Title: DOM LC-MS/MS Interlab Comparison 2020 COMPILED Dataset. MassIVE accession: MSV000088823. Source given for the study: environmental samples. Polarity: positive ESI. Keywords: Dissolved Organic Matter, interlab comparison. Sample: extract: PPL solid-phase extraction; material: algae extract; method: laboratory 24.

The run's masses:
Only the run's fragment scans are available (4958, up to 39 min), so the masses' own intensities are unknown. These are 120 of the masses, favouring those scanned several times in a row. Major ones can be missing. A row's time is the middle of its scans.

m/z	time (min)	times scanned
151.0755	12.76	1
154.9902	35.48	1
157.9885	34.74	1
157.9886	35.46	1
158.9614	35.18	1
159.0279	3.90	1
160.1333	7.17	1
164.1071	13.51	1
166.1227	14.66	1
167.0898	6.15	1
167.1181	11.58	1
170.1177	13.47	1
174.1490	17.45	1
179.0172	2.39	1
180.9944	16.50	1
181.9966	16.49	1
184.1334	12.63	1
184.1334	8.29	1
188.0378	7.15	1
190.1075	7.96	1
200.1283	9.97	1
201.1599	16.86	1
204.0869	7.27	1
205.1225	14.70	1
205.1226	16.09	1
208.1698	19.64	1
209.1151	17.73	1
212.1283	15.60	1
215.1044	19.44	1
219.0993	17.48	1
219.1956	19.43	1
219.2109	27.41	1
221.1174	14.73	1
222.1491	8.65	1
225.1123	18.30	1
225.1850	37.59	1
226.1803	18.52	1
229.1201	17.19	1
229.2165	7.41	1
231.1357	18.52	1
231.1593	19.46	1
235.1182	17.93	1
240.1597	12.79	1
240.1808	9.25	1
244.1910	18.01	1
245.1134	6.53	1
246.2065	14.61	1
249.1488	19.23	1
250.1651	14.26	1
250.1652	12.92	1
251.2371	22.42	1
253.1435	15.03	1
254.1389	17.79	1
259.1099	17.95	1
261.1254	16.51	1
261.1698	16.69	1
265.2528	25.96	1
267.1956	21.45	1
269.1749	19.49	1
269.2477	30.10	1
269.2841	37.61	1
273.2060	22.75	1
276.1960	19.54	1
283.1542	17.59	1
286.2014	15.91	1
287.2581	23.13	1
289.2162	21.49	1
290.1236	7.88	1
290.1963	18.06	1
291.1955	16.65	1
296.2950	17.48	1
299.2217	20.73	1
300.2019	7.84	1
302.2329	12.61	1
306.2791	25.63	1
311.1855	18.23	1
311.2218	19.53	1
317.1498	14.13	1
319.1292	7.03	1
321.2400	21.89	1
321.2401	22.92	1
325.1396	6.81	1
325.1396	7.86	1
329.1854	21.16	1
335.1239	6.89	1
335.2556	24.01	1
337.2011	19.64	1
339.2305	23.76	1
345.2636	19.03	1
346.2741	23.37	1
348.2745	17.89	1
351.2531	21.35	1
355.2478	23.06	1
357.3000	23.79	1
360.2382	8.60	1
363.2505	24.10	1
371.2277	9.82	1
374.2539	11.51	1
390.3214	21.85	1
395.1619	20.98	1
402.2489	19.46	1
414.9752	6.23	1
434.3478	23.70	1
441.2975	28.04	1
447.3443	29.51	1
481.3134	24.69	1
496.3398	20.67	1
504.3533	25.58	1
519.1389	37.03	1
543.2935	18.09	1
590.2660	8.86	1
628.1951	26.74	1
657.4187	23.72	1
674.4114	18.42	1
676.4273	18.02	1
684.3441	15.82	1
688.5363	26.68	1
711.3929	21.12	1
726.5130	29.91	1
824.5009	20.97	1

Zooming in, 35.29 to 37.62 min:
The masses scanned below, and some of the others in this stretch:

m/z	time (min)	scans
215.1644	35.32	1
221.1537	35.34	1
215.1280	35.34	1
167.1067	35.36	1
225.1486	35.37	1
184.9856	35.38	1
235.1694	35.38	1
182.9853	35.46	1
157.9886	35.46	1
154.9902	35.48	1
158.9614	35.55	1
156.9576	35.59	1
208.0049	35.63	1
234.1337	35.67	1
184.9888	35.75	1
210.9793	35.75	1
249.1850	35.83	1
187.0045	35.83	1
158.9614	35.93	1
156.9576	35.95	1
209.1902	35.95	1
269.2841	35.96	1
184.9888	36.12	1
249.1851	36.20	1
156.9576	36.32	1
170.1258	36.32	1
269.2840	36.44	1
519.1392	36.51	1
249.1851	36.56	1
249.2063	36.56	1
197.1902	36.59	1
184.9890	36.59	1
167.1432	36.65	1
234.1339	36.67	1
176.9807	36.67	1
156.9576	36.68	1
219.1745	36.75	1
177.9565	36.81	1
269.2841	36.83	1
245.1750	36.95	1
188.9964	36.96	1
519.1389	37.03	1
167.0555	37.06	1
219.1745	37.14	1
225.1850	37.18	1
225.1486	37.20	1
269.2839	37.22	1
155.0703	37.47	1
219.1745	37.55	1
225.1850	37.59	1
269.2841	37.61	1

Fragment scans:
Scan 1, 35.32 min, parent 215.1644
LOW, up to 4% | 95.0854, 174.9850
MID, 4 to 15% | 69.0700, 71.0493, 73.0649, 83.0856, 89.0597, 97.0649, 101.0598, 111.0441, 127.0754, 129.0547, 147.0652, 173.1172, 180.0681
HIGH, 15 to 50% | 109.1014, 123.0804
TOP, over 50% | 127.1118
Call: Likely formula C12H22O3 ([M+H]+, ion C12H23O3+).
Peaks: 173.1172: C9H17O3+ (C3H6 lost) | 129.0547: C6H9O3+ (C6H14 lost) | 127.1118: C8H15O+ (C4H8O2 lost) | 127.0754: C7H11O2+ (C5H12O lost) | 111.0441: C6H7O2+ | 109.1014: C8H13+ | 101.0598: C5H9O2+ | 97.0649: C6H9O+ | 83.0856: C6H11+ | 73.0649: C4H9O+ | 71.0493: C4H7O+ | 69.0700: C5H9+

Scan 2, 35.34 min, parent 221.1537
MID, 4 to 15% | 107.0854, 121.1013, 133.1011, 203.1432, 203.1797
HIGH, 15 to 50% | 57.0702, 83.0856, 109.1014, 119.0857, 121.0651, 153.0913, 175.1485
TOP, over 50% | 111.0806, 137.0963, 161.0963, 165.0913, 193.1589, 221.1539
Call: The ion is C14H21O2+.
Peaks: 221.1539: precursor | 203.1432: C14H19O+ (H2O lost) | 193.1589: C13H21O+ (CO lost) | 175.1485: C13H19+ (CH2O2 lost) | 165.0913: C10H13O2+ (C4H8 lost) | 161.0963: C11H13O+ (C3H8O lost) | 153.0913: C9H13O2+ (C5H8 lost) | 137.0963: C9H13O+ (C5H8O lost) | 133.1011: C10H13+ (C4H8O2 lost) | 121.0651: C8H9O+ | 119.0857: C9H11+ | 111.0806: C7H11O+ | 109.1014: C8H13+ | 107.0854: C8H11+ | 83.0856: C6H11+ | 57.0702: C4H9+

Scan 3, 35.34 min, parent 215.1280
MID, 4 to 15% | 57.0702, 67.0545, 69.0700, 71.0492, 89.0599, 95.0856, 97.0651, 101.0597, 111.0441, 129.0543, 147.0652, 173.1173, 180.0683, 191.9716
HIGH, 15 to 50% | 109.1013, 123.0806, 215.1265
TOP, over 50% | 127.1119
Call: Likely formula C11H18O4 ([M+H]+, ion C11H19O4+).
Peaks: 215.1265: precursor | 173.1173: C9H17O3+ (C2H2O lost) | 147.0652: C6H11O4+ (C5H8 lost) | 129.0543: C6H9O3+ (C5H10O lost) | 127.1119: C8H15O+ (C3H4O3 lost) | 123.0806: C8H11O+ (C3H8O3 lost) | 111.0441: C6H7O2+ | 109.1013: C8H13+ | 101.0597: C5H9O2+ | 97.0651: C6H9O+ | 95.0856: C7H11+ | 89.0599: C4H9O2+ | 71.0492: C4H7O+ | 69.0700: C5H9+ | 67.0545: C5H7+ | 57.0702: C4H9+

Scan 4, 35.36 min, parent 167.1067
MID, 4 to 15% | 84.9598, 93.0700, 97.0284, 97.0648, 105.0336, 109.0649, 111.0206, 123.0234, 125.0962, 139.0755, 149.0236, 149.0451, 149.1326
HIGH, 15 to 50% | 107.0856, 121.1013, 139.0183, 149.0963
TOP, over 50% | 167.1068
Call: The ion is C10H15O2+.
Peaks: 167.1068: precursor | 149.0963: C10H13O+ (H2O lost) | 139.0755: C8H11O2+ (C2H4 lost) | 125.0962: C8H13O+ (C2H2O lost) | 109.0649: C7H9O+ (C3H6O lost) | 107.0856: C8H11+ (C2H4O2 lost) | 105.0336: C7H5O+ | 97.0648: C6H9O+ (C4H6O lost) | 97.0284: C5H5O2+ (C5H10 lost) | 93.0700: C7H9+ (C3H6O2 lost)
Candidates for C10H14O2 [M+H]+, with the chance of each: Nepetalactone, CC1=COC(=O)C2C(C)CCC12 (24%) | 2,2-dimethyl-3-oxobicyclo[2.2.1]heptane-1-carbaldehyde, CC1(C)C(=O)C2CCC1(C=O)C2 (11%) | Oxocamphor, CC1(C)C2CCC1(C=O)C(=O)C2 (9%) | 1,4-Epidioxy-p-mentha-2,8-diene, C=C(C)C12C=CC(C)(CC1)OO2 (4%) | none of these (52%)

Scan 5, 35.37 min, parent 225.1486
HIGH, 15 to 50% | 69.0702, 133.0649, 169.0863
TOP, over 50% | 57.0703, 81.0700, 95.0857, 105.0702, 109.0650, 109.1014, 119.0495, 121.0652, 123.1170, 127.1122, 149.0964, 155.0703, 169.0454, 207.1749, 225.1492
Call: Likely formula C13H20O3 ([M+H]+, ion C13H21O3+).
Peaks: 225.1492: precursor | 169.0863: C9H13O3+ (C4H8 lost) | 155.0703: C8H11O3+ (C5H10 lost) | 149.0964: C10H13O+ (C3H8O2 lost) | 127.1122: C8H15O+ (C5H6O2 lost) | 123.1170: C9H15+ | 121.0652: C8H9O+ | 119.0495: C8H7O+ | 109.1014: C8H13+ | 109.0650: C7H9O+ | 105.0702: C8H9+ | 95.0857: C7H11+ | 81.0700: C6H9+ | 69.0702: C5H9+ | 57.0703: C4H9+

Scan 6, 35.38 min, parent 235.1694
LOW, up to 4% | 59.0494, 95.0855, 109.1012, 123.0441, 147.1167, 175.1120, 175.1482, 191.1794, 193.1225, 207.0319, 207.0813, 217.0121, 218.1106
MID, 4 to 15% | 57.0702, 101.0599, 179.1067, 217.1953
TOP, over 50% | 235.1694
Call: Likely formula C15H22O2 ([M+H]+, ion C15H23O2+).
Peaks: 235.1694: precursor | 193.1225: C12H17O2+ (C3H6 lost) | 191.1794: C14H23+ (CO2 lost) | 179.1067: C11H15O2+ (C4H8 lost) | 175.1482: C13H19+ (C2H4O2 lost) | 175.1120: C12H15O+ (C3H8O lost) | 147.1167: C11H15+ (C4H8O2 lost) | 123.0441: C7H7O2+ | 109.1012: C8H13+ | 101.0599: C5H9O2+ | 95.0855: C7H11+ | 59.0494: C3H7O+ | 57.0702: C4H9+

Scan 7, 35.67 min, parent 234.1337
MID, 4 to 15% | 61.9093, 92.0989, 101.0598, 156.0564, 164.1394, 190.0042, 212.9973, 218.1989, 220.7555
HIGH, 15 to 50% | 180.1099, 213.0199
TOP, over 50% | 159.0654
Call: [M+NH4]+ of C10H16O5, probably Lactone G (AA-DEG), O=C1CCCCC(=O)OCCOCCO1. A better scan would help confirm this.
Peaks: 159.0654: C7H11O4+ (C3H9NO lost) | 101.0598: C5H9O2+
Candidates for C10H16O5 [M+NH4]+, with the chance of each: Lactone G (AA-DEG), O=C1CCCCC(=O)OCCOCCO1 (85%) | none of these (15%)

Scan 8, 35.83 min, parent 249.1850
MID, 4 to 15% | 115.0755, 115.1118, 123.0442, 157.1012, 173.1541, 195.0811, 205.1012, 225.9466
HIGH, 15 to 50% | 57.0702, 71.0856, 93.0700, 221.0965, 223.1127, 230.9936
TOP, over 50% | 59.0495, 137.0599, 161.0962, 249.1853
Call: Likely formula C16H24O2 ([M+H]+, ion C16H25O2+).
Peaks: 249.1853: precursor | 173.1541: C10H21O2+ (C6H4 lost) | 161.0962: C11H13O+ (C5H12O lost) | 137.0599: C8H9O2+ | 123.0442: C7H7O2+ | 115.1118: C7H15O+ | 115.0755: C6H11O2+ | 93.0700: C7H9+ | 71.0856: C5H11+ | 59.0495: C3H7O+ | 57.0702: C4H9+

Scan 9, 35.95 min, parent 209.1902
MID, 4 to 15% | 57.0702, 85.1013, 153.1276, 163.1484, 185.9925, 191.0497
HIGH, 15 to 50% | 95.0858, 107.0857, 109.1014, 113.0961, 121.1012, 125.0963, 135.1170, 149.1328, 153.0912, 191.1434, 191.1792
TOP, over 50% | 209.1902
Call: The ion is C14H25O+.
Peaks: 209.1902: precursor | 191.1792: C14H23+ (H2O lost) | 163.1484: C12H19+ (C2H6O lost) | 153.1276: C10H17O+ (C4H8 lost) | 149.1328: C11H17+ (C3H8O lost) | 135.1170: C10H15+ (C4H10O lost) | 125.0963: C8H13O+ (C6H12 lost) | 113.0961: C7H13O+ (C7H12 lost) | 109.1014: C8H13+ | 107.0857: C8H11+ | 95.0858: C7H11+ | 85.1013: C6H13+ | 57.0702: C4H9+

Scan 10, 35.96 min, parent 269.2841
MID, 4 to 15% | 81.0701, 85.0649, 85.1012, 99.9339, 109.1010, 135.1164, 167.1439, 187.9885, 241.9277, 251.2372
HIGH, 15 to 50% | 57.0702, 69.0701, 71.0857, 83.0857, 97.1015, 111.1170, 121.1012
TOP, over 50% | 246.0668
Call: Likely formula C18H36O ([M+H]+, ion C18H37O+).
Peaks: 111.1170: C8H15+ | 109.1010: C8H13+ | 97.1015: C7H13+ | 85.1012: C6H13+ | 85.0649: C5H9O+ | 83.0857: C6H11+ | 81.0701: C6H9+ | 71.0857: C5H11+ | 69.0701: C5H9+ | 57.0702: C4H9+

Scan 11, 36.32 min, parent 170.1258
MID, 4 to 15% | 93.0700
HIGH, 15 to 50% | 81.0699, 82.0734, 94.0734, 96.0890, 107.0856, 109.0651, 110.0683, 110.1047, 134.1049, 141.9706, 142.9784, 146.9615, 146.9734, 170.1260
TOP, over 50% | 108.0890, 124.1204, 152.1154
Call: The ion is C10H17O2+. The selected precursor is its M+1 isotope peak.

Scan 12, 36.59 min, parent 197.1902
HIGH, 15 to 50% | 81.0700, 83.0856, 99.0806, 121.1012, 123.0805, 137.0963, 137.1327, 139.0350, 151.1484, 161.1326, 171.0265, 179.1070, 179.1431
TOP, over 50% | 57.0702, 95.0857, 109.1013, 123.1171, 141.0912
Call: Likely formula C13H24O ([M+H]+, ion C13H25O+).
Peaks: 151.1484: C11H19+ (C2H6O lost) | 137.1327: C10H17+ (C3H8O lost) | 123.1171: C9H15+ (C4H10O lost) | 109.1013: C8H13+ (C5H12O lost) | 99.0806: C6H11O+ (C7H14 lost) | 95.0857: C7H11+ | 83.0856: C6H11+ | 81.0700: C6H9+ | 57.0702: C4H9+

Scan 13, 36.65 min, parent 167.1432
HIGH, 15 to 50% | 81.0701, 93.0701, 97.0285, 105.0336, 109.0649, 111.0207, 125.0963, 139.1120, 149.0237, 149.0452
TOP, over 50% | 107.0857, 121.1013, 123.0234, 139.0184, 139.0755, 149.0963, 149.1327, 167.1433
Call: The ion is C11H19O+.

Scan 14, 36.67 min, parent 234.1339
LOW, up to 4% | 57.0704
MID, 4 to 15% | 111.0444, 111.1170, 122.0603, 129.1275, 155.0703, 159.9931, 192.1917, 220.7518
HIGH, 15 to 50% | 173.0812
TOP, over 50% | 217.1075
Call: Lactone G (AA-DEG), O=C1CCCCC(=O)OCCOCCO1 or a close isomer (C10H16O5, [M+NH4]+).
Peaks: 217.1075: C10H17O5+ (NH3 lost) | 173.0812: C8H13O4+ (C2H7NO lost) | 155.0703: C8H11O3+ | 129.1275: C8H17O+ | 111.1170: C8H15+ | 111.0444: C6H7O2+
Candidates for C10H16O5 [M+NH4]+, with the chance of each: Lactone G (AA-DEG), O=C1CCCCC(=O)OCCOCCO1 (44%) | none of these (56%)

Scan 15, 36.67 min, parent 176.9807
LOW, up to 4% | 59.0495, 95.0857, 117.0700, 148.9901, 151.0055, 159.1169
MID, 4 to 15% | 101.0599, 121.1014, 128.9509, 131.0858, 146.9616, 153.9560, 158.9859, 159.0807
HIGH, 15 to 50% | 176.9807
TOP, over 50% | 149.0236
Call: No confident formula. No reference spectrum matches.

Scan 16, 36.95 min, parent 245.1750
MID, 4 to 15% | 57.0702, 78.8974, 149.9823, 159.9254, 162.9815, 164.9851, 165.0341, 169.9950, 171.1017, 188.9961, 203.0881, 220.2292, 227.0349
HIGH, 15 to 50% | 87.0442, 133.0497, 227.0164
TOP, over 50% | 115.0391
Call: Likely formula C13H24O4 ([M+H]+, ion C13H25O4+). Likely class: Fatty Acyls. A better scan would help confirm this.
Peaks: 171.1017: C9H15O3+ (C4H10O lost) | 133.0497: C5H9O4+ | 115.0391: C5H7O3+ | 87.0442: C4H7O2+ | 57.0702: C4H9+

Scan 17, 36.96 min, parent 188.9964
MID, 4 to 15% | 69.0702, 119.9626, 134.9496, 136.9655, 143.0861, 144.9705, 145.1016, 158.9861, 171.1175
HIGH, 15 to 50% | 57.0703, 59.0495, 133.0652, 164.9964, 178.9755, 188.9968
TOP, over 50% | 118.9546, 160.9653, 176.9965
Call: Neutral losses: C2H4 to 160.9653, CH2O to 158.9861. No confident formula. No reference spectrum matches.

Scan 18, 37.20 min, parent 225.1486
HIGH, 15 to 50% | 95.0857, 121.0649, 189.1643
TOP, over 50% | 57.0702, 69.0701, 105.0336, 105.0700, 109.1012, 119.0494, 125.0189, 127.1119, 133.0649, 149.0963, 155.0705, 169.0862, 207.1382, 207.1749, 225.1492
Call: Likely formula C13H20O3 ([M+H]+, ion C13H21O3+).
Peaks: 225.1492: precursor | 207.1382: C13H19O2+ (H2O lost) | 169.0862: C9H13O3+ (C4H8 lost) | 155.0705: C8H11O3+ (C5H10 lost) | 149.0963: C10H13O+ (C3H8O2 lost) | 127.1119: C8H15O+ (C5H6O2 lost) | 121.0649: C8H9O+ | 119.0494: C8H7O+ | 109.1012: C8H13+ | 105.0700: C8H9+ | 105.0336: C7H5O+ | 95.0857: C7H11+ | 69.0701: C5H9+ | 57.0702: C4H9+
Candidates for C13H20O3 [M+H]+, with the chance of each: Methyl jasmonate, CCC=CCC1C(=O)CCC1CC(=O)OC (16%) | none of these (84%)

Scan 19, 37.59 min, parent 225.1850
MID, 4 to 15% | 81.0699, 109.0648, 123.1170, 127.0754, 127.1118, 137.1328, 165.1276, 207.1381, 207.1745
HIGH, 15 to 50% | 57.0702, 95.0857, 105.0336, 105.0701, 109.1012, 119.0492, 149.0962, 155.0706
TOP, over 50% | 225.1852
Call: The ion is C14H25O2+.
Peaks: 225.1852: precursor | 207.1745: C14H23O+ (H2O lost) | 165.1276: C11H17O+ (C3H8O lost) | 137.1328: C10H17+ (C4H8O2 lost) | 127.1118: C8H15O+ (C6H10O lost) | 127.0754: C7H11O2+ (C7H14 lost) | 123.1170: C9H15+ | 109.1012: C8H13+ | 109.0648: C7H9O+ | 105.0701: C8H9+ | 95.0857: C7H11+ | 81.0699: C6H9+ | 57.0702: C4H9+

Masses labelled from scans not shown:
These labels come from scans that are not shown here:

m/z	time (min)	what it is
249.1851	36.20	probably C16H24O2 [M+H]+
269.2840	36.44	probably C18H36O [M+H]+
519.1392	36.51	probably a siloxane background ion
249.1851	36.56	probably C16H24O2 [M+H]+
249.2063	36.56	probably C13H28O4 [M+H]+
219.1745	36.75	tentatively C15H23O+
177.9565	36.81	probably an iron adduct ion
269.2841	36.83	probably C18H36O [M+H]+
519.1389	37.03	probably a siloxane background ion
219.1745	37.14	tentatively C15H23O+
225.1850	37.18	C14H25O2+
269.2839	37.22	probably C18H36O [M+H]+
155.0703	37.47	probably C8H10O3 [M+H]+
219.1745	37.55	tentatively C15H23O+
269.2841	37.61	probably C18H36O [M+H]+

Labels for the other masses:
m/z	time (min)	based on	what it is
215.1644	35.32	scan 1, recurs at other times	probably C12H22O3 [M+H]+ (perhaps background, or a peak's tail)
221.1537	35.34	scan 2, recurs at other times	C14H21O2+ (perhaps background, or a peak's tail)
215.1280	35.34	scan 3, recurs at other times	probably C11H18O4 [M+H]+ (perhaps background, or a peak's tail)
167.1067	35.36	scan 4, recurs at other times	C10H15O2+ (perhaps background, or a peak's tail)
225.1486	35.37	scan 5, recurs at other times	probably C13H20O3 [M+H]+ (perhaps background, or a peak's tail)
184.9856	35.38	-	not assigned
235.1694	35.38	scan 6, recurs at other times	probably C15H22O2 [M+H]+ (perhaps background, or a peak's tail)
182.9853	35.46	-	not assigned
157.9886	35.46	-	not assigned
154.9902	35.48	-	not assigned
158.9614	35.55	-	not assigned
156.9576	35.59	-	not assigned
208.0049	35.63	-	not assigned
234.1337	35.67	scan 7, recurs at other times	likely Lactone G (AA-DEG), C10H16O5 [M+NH4]+, usually a lab contaminant (perhaps background, or a peak's tail)
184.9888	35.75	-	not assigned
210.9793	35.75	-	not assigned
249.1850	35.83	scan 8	probably C16H24O2 [M+H]+
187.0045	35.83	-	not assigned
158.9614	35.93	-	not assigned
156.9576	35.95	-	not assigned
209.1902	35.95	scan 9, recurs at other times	C14H25O+ (perhaps background, or a peak's tail)
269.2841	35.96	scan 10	probably C18H36O [M+H]+
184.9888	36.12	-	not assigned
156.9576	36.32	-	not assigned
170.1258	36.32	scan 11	perhaps an isotope peak of C10H17O2+
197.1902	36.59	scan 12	probably C13H24O [M+H]+
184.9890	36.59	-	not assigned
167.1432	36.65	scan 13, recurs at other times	probably C11H19O+ (perhaps background, or a peak's tail)
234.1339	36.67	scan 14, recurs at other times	Lactone G (AA-DEG) or an isomer, C10H16O5 [M+NH4]+, usually a lab contaminant (perhaps background, or a peak's tail)
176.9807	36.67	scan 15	not assigned
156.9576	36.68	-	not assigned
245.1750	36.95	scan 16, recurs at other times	probably C13H24O4 [M+H]+ (perhaps background, or a peak's tail)
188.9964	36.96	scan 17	not assigned
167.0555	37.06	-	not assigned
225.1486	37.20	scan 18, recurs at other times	probably C13H20O3 [M+H]+ (perhaps background, or a peak's tail)
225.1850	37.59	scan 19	C14H25O2+